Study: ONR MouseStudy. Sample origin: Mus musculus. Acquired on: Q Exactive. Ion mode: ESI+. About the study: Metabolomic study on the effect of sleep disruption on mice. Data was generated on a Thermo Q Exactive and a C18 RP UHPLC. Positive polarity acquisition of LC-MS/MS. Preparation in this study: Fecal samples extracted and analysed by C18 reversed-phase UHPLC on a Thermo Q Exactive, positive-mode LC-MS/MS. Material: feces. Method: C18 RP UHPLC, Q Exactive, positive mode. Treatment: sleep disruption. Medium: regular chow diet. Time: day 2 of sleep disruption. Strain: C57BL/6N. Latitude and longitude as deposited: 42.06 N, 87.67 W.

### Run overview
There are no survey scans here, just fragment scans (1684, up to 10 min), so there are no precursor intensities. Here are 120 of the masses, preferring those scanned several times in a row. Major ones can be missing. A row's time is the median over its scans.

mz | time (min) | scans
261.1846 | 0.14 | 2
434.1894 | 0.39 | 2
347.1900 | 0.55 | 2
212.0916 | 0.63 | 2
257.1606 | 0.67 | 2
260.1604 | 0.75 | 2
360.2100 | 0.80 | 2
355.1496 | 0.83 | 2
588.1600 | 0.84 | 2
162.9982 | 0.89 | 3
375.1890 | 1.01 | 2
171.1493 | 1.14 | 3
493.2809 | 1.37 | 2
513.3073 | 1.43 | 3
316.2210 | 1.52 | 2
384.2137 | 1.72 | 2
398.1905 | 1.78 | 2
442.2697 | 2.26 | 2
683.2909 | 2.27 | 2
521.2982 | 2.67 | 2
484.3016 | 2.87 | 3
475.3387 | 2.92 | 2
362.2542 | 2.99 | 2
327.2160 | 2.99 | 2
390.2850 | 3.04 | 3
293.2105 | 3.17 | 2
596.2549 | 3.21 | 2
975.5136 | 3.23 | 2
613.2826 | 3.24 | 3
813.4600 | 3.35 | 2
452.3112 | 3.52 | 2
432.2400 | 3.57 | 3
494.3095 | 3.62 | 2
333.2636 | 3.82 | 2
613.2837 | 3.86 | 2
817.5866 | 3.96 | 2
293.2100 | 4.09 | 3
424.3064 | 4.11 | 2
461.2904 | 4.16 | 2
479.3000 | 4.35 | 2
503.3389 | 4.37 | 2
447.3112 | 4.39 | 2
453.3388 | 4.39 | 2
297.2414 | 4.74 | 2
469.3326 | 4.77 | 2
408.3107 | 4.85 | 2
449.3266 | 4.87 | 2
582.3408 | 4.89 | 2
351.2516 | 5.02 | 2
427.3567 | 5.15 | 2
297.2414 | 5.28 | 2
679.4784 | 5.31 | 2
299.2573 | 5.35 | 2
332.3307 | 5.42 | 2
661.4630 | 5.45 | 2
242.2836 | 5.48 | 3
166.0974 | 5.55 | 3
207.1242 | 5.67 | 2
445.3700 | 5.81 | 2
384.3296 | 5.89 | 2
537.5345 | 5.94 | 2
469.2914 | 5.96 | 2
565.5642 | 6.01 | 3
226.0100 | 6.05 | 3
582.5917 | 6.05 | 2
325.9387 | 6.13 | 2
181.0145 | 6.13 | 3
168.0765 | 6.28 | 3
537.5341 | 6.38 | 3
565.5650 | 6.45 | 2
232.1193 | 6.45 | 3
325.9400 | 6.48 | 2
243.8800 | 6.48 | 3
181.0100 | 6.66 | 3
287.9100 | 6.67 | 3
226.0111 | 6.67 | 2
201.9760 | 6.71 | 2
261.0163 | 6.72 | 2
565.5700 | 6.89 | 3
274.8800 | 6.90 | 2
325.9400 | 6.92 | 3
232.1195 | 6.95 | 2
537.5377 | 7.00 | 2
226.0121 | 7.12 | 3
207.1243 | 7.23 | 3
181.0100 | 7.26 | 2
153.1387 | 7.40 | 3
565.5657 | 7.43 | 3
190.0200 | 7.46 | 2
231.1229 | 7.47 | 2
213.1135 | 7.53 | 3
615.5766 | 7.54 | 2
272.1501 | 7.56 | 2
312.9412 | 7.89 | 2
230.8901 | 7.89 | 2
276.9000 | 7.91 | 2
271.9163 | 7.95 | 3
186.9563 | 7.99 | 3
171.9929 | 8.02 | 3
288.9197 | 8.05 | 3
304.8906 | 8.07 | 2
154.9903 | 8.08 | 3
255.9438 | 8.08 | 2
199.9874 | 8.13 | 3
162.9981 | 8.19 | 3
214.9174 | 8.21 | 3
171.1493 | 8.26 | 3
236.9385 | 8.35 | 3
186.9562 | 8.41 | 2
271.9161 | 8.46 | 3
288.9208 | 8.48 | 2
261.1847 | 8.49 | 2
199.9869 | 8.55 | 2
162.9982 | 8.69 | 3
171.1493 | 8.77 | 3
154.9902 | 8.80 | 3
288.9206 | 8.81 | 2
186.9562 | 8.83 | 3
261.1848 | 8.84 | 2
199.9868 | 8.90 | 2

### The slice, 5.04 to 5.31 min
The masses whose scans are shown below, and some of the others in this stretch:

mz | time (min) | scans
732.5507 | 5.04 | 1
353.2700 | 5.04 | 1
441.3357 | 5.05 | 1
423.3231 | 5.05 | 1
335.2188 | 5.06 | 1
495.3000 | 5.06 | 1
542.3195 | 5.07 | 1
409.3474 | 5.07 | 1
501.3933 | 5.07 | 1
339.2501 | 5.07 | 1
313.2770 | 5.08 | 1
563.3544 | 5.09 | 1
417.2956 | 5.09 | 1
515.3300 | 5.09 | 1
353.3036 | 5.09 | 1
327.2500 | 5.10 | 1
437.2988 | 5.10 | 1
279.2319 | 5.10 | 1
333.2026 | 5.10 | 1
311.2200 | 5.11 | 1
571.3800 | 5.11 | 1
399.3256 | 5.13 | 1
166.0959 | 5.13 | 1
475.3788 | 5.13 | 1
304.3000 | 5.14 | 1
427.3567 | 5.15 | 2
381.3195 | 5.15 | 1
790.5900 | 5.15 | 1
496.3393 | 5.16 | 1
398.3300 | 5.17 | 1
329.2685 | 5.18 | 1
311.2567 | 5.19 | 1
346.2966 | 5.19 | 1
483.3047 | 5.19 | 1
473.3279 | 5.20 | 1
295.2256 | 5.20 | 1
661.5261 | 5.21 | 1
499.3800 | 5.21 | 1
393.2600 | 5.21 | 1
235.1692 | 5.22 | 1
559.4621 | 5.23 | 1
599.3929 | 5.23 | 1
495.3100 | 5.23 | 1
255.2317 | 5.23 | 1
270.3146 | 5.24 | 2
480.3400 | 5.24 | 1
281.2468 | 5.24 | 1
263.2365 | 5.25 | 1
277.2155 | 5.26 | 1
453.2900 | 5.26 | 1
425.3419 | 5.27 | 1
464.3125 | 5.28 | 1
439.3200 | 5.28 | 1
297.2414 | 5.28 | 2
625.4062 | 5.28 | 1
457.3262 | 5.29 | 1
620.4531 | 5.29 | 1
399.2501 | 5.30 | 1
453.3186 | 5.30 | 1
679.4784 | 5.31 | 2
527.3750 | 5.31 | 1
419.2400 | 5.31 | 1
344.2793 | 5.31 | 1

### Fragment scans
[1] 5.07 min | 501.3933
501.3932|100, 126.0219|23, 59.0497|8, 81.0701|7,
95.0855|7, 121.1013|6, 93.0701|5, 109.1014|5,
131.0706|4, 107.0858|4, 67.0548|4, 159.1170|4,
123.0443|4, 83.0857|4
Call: By mass alone: 159.1170 C12H15+, 121.1013 C9H13+, 109.1014 C8H13+, 107.0858 C8H11+, 95.0855 C7H11+, 93.0701 C7H9+, 83.0857 C6H11+, 81.0701 C6H9+, 67.0548 C5H7+, 59.0497 C3H7O+. Formula: undetermined. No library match.

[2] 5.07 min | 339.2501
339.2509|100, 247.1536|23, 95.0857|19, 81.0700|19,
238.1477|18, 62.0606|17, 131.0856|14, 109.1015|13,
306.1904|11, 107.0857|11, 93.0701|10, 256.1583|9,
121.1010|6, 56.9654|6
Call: Ion formula C18H36NaO4+; adduct and structure open.
Fragment ions: 339.2509 precursor; 131.0856 C10H11+; 121.1010 C9H13+; 109.1015 C8H13+; 107.0857 C8H11+; 95.0857 C7H11+; 93.0701 C7H9+; 81.0700 C6H9+

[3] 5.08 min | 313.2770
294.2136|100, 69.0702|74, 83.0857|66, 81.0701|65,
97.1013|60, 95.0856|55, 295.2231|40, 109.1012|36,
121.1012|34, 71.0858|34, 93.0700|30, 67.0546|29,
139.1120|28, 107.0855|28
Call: By mass alone: 109.1012 C8H13+, 107.0855 C8H11+, 97.1013 C7H13+, 95.0856 C7H11+, 93.0700 C7H9+, 83.0857 C6H11+, 81.0701 C6H9+, 71.0858 C5H11+, 69.0702 C5H9+, 67.0546 C5H7+. Formula: undetermined. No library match.

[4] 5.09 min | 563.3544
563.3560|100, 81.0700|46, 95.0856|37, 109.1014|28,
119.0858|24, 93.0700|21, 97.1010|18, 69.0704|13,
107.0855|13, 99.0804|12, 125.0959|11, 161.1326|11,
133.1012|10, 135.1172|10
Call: By mass alone: 161.1326 C12H17+, 135.1172 C10H15+, 133.1012 C10H13+, 119.0858 C9H11+, 109.1014 C8H13+, 107.0855 C8H11+, 97.1010 C7H13+, 95.0856 C7H11+, 93.0700 C7H9+, 81.0700 C6H9+, 69.0704 C5H9+. Ranked ion formulas (unconfirmed): C27H51N2O10+, score 0.30. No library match.

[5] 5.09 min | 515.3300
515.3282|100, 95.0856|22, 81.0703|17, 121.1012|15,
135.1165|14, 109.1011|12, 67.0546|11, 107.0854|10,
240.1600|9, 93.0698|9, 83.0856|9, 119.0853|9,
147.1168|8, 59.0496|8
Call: By mass alone: 147.1168 C11H15+, 135.1165 C10H15+, 121.1012 C9H13+, 119.0853 C9H11+, 109.1011 C8H13+, 107.0854 C8H11+, 95.0856 C7H11+, 93.0698 C7H9+, 83.0856 C6H11+, 81.0703 C6H9+, 67.0546 C5H7+, 59.0496 C3H7O+. Ranked ion formulas (unconfirmed): C30H47N2O3S+, score 0.08. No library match.

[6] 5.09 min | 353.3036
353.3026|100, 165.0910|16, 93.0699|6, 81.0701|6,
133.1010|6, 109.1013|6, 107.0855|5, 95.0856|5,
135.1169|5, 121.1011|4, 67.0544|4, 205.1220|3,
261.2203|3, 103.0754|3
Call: By mass alone: 135.1169 C10H15+, 133.1010 C10H13+, 121.1011 C9H13+, 109.1013 C8H13+, 107.0855 C8H11+, 95.0856 C7H11+, 93.0699 C7H9+, 81.0701 C6H9+, 67.0544 C5H7+. Ranked ion formulas (unconfirmed): C22H41O3+, score 0.41. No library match.

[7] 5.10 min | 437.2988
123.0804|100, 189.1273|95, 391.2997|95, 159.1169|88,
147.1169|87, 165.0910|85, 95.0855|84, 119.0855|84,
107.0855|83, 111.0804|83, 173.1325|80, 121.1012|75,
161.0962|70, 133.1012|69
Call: By mass alone: 173.1325 C13H17+, 159.1169 C12H15+, 147.1169 C11H15+, 133.1012 C10H13+, 121.1012 C9H13+, 119.0855 C9H11+, 107.0855 C8H11+, 95.0855 C7H11+. Formula: undetermined. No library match.

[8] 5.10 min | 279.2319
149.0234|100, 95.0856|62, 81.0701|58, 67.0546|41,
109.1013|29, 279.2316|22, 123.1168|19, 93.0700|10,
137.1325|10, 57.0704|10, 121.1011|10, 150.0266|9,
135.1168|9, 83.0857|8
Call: Ion formula C18H31O2+; adduct and structure open. Class: Fatty Acyls.
Fragment ions: 279.2316 precursor; 137.1325 C10H17+ (C8H14O2 lost); 135.1168 C10H15+ (C8H16O2 lost); 123.1168 C9H15+ (C9H16O2 lost); 121.1011 C9H13+ (C9H18O2 lost); 109.1013 C8H13+ (C10H18O2 lost); 95.0856 C7H11+ (C11H20O2 lost); 93.0700 C7H9+ (C11H22O2 lost); 83.0857 C6H11+ (C12H20O2 lost); 81.0701 C6H9+ (C12H22O2 lost); 67.0546 C5H7+; 57.0704 C4H9+

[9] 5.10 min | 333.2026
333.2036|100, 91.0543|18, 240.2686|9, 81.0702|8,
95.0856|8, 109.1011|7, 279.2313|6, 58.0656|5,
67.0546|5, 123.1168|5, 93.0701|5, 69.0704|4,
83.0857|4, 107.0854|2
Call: C18H30NaO4+; most likely C18H30O4 as [M+Na]+. No structure assigned. This scan alone may not settle the call.
Fragment ions: 333.2036 precursor; 123.1168 C9H15+; 109.1011 C8H13+; 107.0854 C8H11+; 95.0856 C7H11+; 93.0701 C7H9+; 91.0543 C7H7+; 83.0857 C6H11+; 81.0702 C6H9+; 69.0704 C5H9+; 67.0546 C5H7+

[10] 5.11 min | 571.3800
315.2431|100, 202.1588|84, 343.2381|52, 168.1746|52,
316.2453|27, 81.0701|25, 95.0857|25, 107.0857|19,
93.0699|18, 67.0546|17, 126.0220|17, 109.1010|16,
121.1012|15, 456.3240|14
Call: By mass alone: 168.1746 C11H22N+, 121.1012 C9H13+, 109.1010 C8H13+, 107.0857 C8H11+, 95.0857 C7H11+, 93.0699 C7H9+, 81.0701 C6H9+, 67.0546 C5H7+. Formula: undetermined. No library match.

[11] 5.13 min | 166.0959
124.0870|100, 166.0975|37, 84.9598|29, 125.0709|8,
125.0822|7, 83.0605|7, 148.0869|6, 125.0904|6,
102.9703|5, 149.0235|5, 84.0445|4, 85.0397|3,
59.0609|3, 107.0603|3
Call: C8H12N3O+; most likely C8H11N3O as [M+H]+. No structure assigned.
Candidates for C8H11N3O [M+H]+, with the chance of each: 8% N-(2,4-diaminophenyl)acetamide, CC(=O)Nc1ccc(N)cc1N; 5% CC(=O)Nc1cnc(C)nc1C (in silico); 3% N-(2,5-dimethylpyrimidin-4-yl)acetamide, CC(=O)Nc1nc(C)ncc1C (in silico); 84% something else
Fragment ions: 166.0975 precursor; 148.0869 C8H10N3+ (H2O lost); 125.0709 C6H9N2O+ (C2H3N lost); 124.0870 C6H10N3+ (C2H2O lost); 84.0445 C4H6NO+ (C4H6N2 lost); 83.0605 C4H7N2+ (C4H5NO lost)

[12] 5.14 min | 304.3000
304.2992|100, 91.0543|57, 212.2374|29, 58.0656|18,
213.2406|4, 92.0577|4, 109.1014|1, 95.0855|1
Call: Likely Benzododecinium, CCCCCCCCCCCC[N+](C)(C)Cc1ccccc1 or a close isomer (C21H38N, [M]+). Class: Benzene and substituted derivatives.
Fragment ions: 304.2992 precursor; 212.2374 C14H30N+ (C7H8 lost); 91.0543 C7H7+; 58.0656 C3H8N+

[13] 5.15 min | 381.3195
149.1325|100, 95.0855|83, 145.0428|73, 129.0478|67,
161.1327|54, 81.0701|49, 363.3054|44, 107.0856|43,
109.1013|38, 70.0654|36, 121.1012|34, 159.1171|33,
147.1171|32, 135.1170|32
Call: By mass alone: 161.1327 C12H17+, 159.1171 C12H15+, 149.1325 C11H17+, 147.1171 C11H15+, 135.1170 C10H15+, 121.1012 C9H13+, 109.1013 C8H13+, 107.0856 C8H11+, 95.0855 C7H11+, 81.0701 C6H9+, 70.0654 C4H8N+. Formula: undetermined. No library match.

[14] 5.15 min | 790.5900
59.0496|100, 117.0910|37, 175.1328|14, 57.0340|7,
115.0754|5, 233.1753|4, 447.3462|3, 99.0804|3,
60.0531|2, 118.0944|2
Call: [M+NH4]+ of C39H80O14, probably CC(O)COC(C)COC(C)COC(C)COC(C)COC(C)COC(C)COC(C)COC(C)COC(C)COC(C)COC(C)COC(C)CO. Class: Organooxygen compounds.
Candidates for C39H80O14 [M+NH4]+, with the chance of each: 77% CC(O)COC(C)COC(C)COC(C)COC(C)COC(C)COC(C)COC(C)COC(C)COC(C)COC(C)COC(C)COC(C)CO; 23% something else
Fragment ions: 175.1328 C9H19O3+; 117.0910 C6H13O2+; 115.0754 C6H11O2+; 59.0496 C3H7O+; 57.0340 C3H5O+

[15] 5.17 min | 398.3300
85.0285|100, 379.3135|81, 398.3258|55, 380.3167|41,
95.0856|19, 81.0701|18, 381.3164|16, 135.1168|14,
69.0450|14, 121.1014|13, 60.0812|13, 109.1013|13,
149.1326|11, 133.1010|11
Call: Tentative composition C23H44NO4+.
Fragment ions: 398.3258 precursor; 380.3167 C23H42NO3+ (H2O lost); 149.1326 C11H17+; 135.1168 C10H15+; 133.1010 C10H13+; 121.1014 C9H13+; 109.1013 C8H13+; 95.0856 C7H11+; 85.0285 C4H5O2+; 81.0701 C6H9+; 60.0812 C3H10N+

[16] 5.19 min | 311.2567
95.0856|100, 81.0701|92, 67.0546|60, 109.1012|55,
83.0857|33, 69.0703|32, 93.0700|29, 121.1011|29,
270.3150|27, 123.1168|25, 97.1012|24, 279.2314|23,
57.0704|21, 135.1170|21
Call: Tentative composition C19H35O3+. This scan alone may not settle the call.
Fragment ions: 279.2314 C18H31O2+ (CH4O lost); 135.1170 C10H15+ (C9H20O3 lost); 123.1168 C9H15+ (C10H20O3 lost); 121.1011 C9H13+ (C10H22O3 lost); 109.1012 C8H13+; 97.1012 C7H13+; 95.0856 C7H11+; 93.0700 C7H9+; 83.0857 C6H11+; 81.0701 C6H9+; 69.0703 C5H9+; 67.0546 C5H7+; 57.0704 C4H9+

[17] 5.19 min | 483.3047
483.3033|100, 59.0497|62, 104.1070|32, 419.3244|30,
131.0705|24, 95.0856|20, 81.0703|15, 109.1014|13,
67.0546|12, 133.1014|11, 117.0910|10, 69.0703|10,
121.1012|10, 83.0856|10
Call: By mass alone: 133.1014 C10H13+, 121.1012 C9H13+, 109.1014 C8H13+, 104.1070 C5H14NO+, 95.0856 C7H11+, 83.0856 C6H11+, 81.0703 C6H9+, 69.0703 C5H9+, 67.0546 C5H7+, 59.0497 C3H7O+. Ranked ion formulas (unconfirmed): C25H43N2O7+, score 0.12. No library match.

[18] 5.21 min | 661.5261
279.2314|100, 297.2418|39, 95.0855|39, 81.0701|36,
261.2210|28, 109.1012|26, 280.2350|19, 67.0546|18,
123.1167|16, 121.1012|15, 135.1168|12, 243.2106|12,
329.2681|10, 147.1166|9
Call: Ranked ion formulas (unconfirmed): C37H73O9+, score 0.55. The first would be C37H72O9 as [M+H]+. If C37H73O9+: assigned ions: 329.2681 C19H37O4+, 297.2418 C18H33O3+, 279.2314 C18H31O2+, 261.2210 C18H29O+, 243.2106 C18H27+, 147.1166 C11H15+, 135.1168 C10H15+, 123.1167 C9H15+, 121.1012 C9H13+, 109.1012 C8H13+, 95.0855 C7H11+, 81.0701 C6H9+, 67.0546 C5H7+. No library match.

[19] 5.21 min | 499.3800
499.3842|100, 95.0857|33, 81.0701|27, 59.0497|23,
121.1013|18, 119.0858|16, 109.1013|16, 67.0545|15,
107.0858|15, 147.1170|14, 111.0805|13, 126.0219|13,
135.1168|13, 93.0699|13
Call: By mass alone: 147.1170 C11H15+, 135.1168 C10H15+, 121.1013 C9H13+, 119.0858 C9H11+, 109.1013 C8H13+, 107.0858 C8H11+, 95.0857 C7H11+, 93.0699 C7H9+, 81.0701 C6H9+, 67.0545 C5H7+, 59.0497 C3H7O+. Formula: undetermined. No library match.

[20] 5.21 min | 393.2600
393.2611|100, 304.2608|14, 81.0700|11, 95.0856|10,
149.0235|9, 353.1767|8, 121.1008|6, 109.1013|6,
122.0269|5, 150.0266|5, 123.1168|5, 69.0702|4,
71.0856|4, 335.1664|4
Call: Tentative composition C21H38NaO5+. This ion alone may not settle the call.
Fragment ions: 393.2611 precursor; 123.1168 C9H15+; 121.1008 C9H13+; 109.1013 C8H13+; 95.0856 C7H11+; 81.0700 C6H9+; 71.0856 C5H11+; 69.0702 C5H9+

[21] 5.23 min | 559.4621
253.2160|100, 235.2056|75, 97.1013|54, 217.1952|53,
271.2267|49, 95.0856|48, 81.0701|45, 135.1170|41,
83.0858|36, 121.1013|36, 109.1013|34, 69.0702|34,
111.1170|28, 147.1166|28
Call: By mass alone: 147.1166 C11H15+, 135.1170 C10H15+, 121.1013 C9H13+, 111.1170 C8H15+, 109.1013 C8H13+, 97.1013 C7H13+, 95.0856 C7H11+, 83.0858 C6H11+, 81.0701 C6H9+, 69.0702 C5H9+. Formula: undetermined. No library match.

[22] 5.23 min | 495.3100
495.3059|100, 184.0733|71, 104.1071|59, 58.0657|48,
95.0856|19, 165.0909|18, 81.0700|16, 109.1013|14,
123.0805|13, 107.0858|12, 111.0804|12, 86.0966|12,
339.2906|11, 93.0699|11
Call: By mass alone: 109.1013 C8H13+, 107.0858 C8H11+, 104.1071 C5H14NO+, 95.0856 C7H11+, 93.0699 C7H9+, 86.0966 C5H12N+, 81.0700 C6H9+, 58.0657 C3H8N+. Formula: undetermined. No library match.

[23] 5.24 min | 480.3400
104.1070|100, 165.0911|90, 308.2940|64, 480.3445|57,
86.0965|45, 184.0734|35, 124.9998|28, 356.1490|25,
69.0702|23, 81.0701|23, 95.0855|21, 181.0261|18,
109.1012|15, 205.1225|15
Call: By mass alone: 109.1012 C8H13+, 104.1070 C5H14NO+, 95.0855 C7H11+, 86.0965 C5H12N+, 81.0701 C6H9+, 69.0702 C5H9+. Formula: undetermined. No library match.

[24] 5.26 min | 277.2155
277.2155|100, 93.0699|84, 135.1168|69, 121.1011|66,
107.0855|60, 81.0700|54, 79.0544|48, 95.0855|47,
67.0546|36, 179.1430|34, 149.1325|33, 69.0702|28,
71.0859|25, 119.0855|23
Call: Tentative composition C16H30NaO2+. This ion alone may not settle the call.
Fragment ions: 277.2155 precursor; 179.1430 C12H19O+; 149.1325 C11H17+; 135.1168 C10H15+; 121.1011 C9H13+; 119.0855 C9H11+; 107.0855 C8H11+; 95.0855 C7H11+ (C9H19NaO2 lost); 93.0699 C7H9+; 81.0700 C6H9+ (C10H21NaO2 lost); 79.0544 C6H7+; 71.0859 C5H11+; 69.0702 C5H9+; 67.0546 C5H7+

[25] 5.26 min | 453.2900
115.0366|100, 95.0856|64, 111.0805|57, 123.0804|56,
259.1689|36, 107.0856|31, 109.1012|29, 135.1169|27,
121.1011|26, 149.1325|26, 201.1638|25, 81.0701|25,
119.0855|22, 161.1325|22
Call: By mass alone: 161.1325 C12H17+, 149.1325 C11H17+, 135.1169 C10H15+, 121.1011 C9H13+, 119.0855 C9H11+, 109.1012 C8H13+, 107.0856 C8H11+, 95.0856 C7H11+, 81.0701 C6H9+. Formula: undetermined. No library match.

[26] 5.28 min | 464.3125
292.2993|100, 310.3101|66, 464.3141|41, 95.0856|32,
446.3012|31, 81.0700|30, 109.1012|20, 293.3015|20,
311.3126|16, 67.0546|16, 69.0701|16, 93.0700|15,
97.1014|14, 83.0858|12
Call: Level 3: C23H46NO6P | [M+H]+ | LPE O-18:2 or isomer. Compound class: ether lysophosphatidylethanolamine.
Fragment ions: 464.3141 precursor; 446.3012 C23H45NO5P+ (H2O lost); 310.3101 C20H40NO+ (C3H7O5P lost); 292.2993 C20H38N+ (C3H9O6P lost); 109.1012 C8H13+; 97.1014 C7H13+; 95.0856 C7H11+; 93.0700 C7H9+; 83.0858 C6H11+; 81.0700 C6H9+

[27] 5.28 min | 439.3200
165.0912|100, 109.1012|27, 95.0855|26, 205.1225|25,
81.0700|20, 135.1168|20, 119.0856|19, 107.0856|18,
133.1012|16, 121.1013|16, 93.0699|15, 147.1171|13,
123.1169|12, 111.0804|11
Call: Ion formula C29H43O3+; adduct and structure open. Class: Prenol lipids.
Candidates, with the chance of each: 15% CC(=CCCC(C)=CCCC1(C)CCc2c(C)c(O)c(C)c(C)c2O1)CCC=C(CO)CO as [M+H-H2O]+; 4% CC(=CCCC(C)=CCCC1(C)CCc2c(C)c(O)c(C)c(C)c2O1)CCC=C1COC1 as [M+H]+; 4% CC(=CCCC(C)=CCCC(C)(O)CCc1c(C)c(O)c(C)c(C)c1O)CCC=C1COC1 as [M+H-H2O]+; 77% something else
Fragment ions: 205.1225 C13H17O2+; 165.0912 C10H13O2+; 147.1171 C11H15+; 135.1168 C10H15+; 133.1012 C10H13+; 123.1169 C9H15+; 121.1013 C9H13+; 119.0856 C9H11+; 111.0804 C7H11O+; 109.1012 C8H13+; 107.0856 C8H11+; 95.0855 C7H11+; 93.0699 C7H9+; 81.0700 C6H9+

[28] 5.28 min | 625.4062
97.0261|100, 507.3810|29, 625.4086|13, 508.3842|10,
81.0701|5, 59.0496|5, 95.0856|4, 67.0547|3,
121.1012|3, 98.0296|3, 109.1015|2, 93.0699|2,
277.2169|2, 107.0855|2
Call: C36H58NaO7+; most likely C36H58O7 as [M+Na]+. No structure assigned.
Fragment ions: 625.4086 precursor; 97.0261 C3H6NaO2+; 95.0856 C7H11+; 81.0701 C6H9+; 59.0496 C3H7O+

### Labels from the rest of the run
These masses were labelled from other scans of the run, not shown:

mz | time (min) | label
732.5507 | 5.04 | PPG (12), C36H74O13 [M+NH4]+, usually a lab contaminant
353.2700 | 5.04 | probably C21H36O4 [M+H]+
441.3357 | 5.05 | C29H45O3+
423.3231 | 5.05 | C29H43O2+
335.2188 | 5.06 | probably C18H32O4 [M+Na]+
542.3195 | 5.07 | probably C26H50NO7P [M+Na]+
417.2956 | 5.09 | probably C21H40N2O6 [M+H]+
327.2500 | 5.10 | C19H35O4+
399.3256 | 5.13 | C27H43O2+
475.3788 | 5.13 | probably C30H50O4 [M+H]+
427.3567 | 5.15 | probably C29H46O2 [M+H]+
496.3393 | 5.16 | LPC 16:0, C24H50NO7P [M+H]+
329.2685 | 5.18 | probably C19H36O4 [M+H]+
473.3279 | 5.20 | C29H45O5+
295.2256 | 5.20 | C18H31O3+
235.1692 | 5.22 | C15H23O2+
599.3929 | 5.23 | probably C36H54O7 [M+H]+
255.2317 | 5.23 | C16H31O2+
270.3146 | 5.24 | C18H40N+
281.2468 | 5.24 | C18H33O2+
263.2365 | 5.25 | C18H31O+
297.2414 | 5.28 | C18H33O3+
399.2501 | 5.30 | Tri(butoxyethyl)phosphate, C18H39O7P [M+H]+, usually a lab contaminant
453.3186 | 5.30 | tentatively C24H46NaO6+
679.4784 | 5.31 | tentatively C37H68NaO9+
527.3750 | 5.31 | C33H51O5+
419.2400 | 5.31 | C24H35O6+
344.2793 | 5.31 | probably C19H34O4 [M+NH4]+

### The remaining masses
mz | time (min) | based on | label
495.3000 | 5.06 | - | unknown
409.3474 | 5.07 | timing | probably [M+H-H2O]+ of the molecule that gives 427.3567 (C29H46O2)
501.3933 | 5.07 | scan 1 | unknown
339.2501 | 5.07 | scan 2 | C18H36NaO4+
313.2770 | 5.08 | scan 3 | unknown
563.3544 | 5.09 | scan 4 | unknown
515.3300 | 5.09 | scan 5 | unknown
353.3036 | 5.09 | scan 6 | unknown
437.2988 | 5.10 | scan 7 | unknown
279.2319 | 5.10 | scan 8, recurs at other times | C18H31O2+ (perhaps background, or a peak's tail)
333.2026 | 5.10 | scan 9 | probably C18H30O4 [M+Na]+
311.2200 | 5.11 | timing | probably [M+H]+ of the molecule that gives 333.2026 (C18H30O4)
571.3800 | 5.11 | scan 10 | unknown
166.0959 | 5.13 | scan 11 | probably C8H11N3O [M+H]+
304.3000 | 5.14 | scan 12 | likely Benzododecinium or an isomer, C21H38N [M]+, usually a lab contaminant
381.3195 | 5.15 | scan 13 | unknown
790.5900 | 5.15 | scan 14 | likely CC(O)COC(C)COC(C)COC(C)COC(C)COC(C)COC(C)COC(C)COC(C)COC(C)COC(C)COC(C)COC(C)CO, C39H80O14 [M+NH4]+, usually a lab contaminant
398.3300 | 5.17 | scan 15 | tentatively C23H44NO4+
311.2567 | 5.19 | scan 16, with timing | probably [M+H-H2O]+ of the molecule that gives 329.2685 (C19H36O4)
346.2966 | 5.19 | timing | probably [M+NH4]+ of the molecule that gives 329.2685 (C19H36O4)
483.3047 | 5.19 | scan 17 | unknown
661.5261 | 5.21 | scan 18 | unknown
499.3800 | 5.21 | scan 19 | unknown
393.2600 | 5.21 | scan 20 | tentatively C21H38NaO5+
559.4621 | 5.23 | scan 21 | unknown
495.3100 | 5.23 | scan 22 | unknown
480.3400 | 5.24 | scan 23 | unknown
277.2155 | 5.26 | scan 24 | tentatively C16H30NaO2+
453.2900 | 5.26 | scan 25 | unknown
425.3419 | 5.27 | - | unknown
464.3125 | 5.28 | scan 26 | tentatively LPE O-18:2 or an isomer, C23H46NO6P [M+H]+
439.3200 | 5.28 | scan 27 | C29H43O3+
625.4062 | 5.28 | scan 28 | probably C36H58O7 [M+Na]+
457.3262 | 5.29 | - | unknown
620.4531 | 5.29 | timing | probably [M+NH4]+ of the molecule that gives 625.4062 (C36H58O7)

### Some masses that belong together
- At 5.10 min, 2 masses probably come from one molecule, C18H30O4: 333.2026 [M+Na]+ and 311.2200 [M+H]+.
- At 5.15 min, 2 masses probably come from one molecule, C29H46O2: 427.3567 [M+H]+ and 409.3474 [M+H-H2O]+.
- At 5.18 min, 3 masses probably come from one molecule, C19H36O4: 329.2685 [M+H]+, 346.2966 [M+NH4]+ and 311.2567 [M+H-H2O]+.
- At 5.28 min, 2 masses probably come from one molecule, C36H58O7: 625.4062 [M+Na]+ and 620.4531 [M+NH4]+.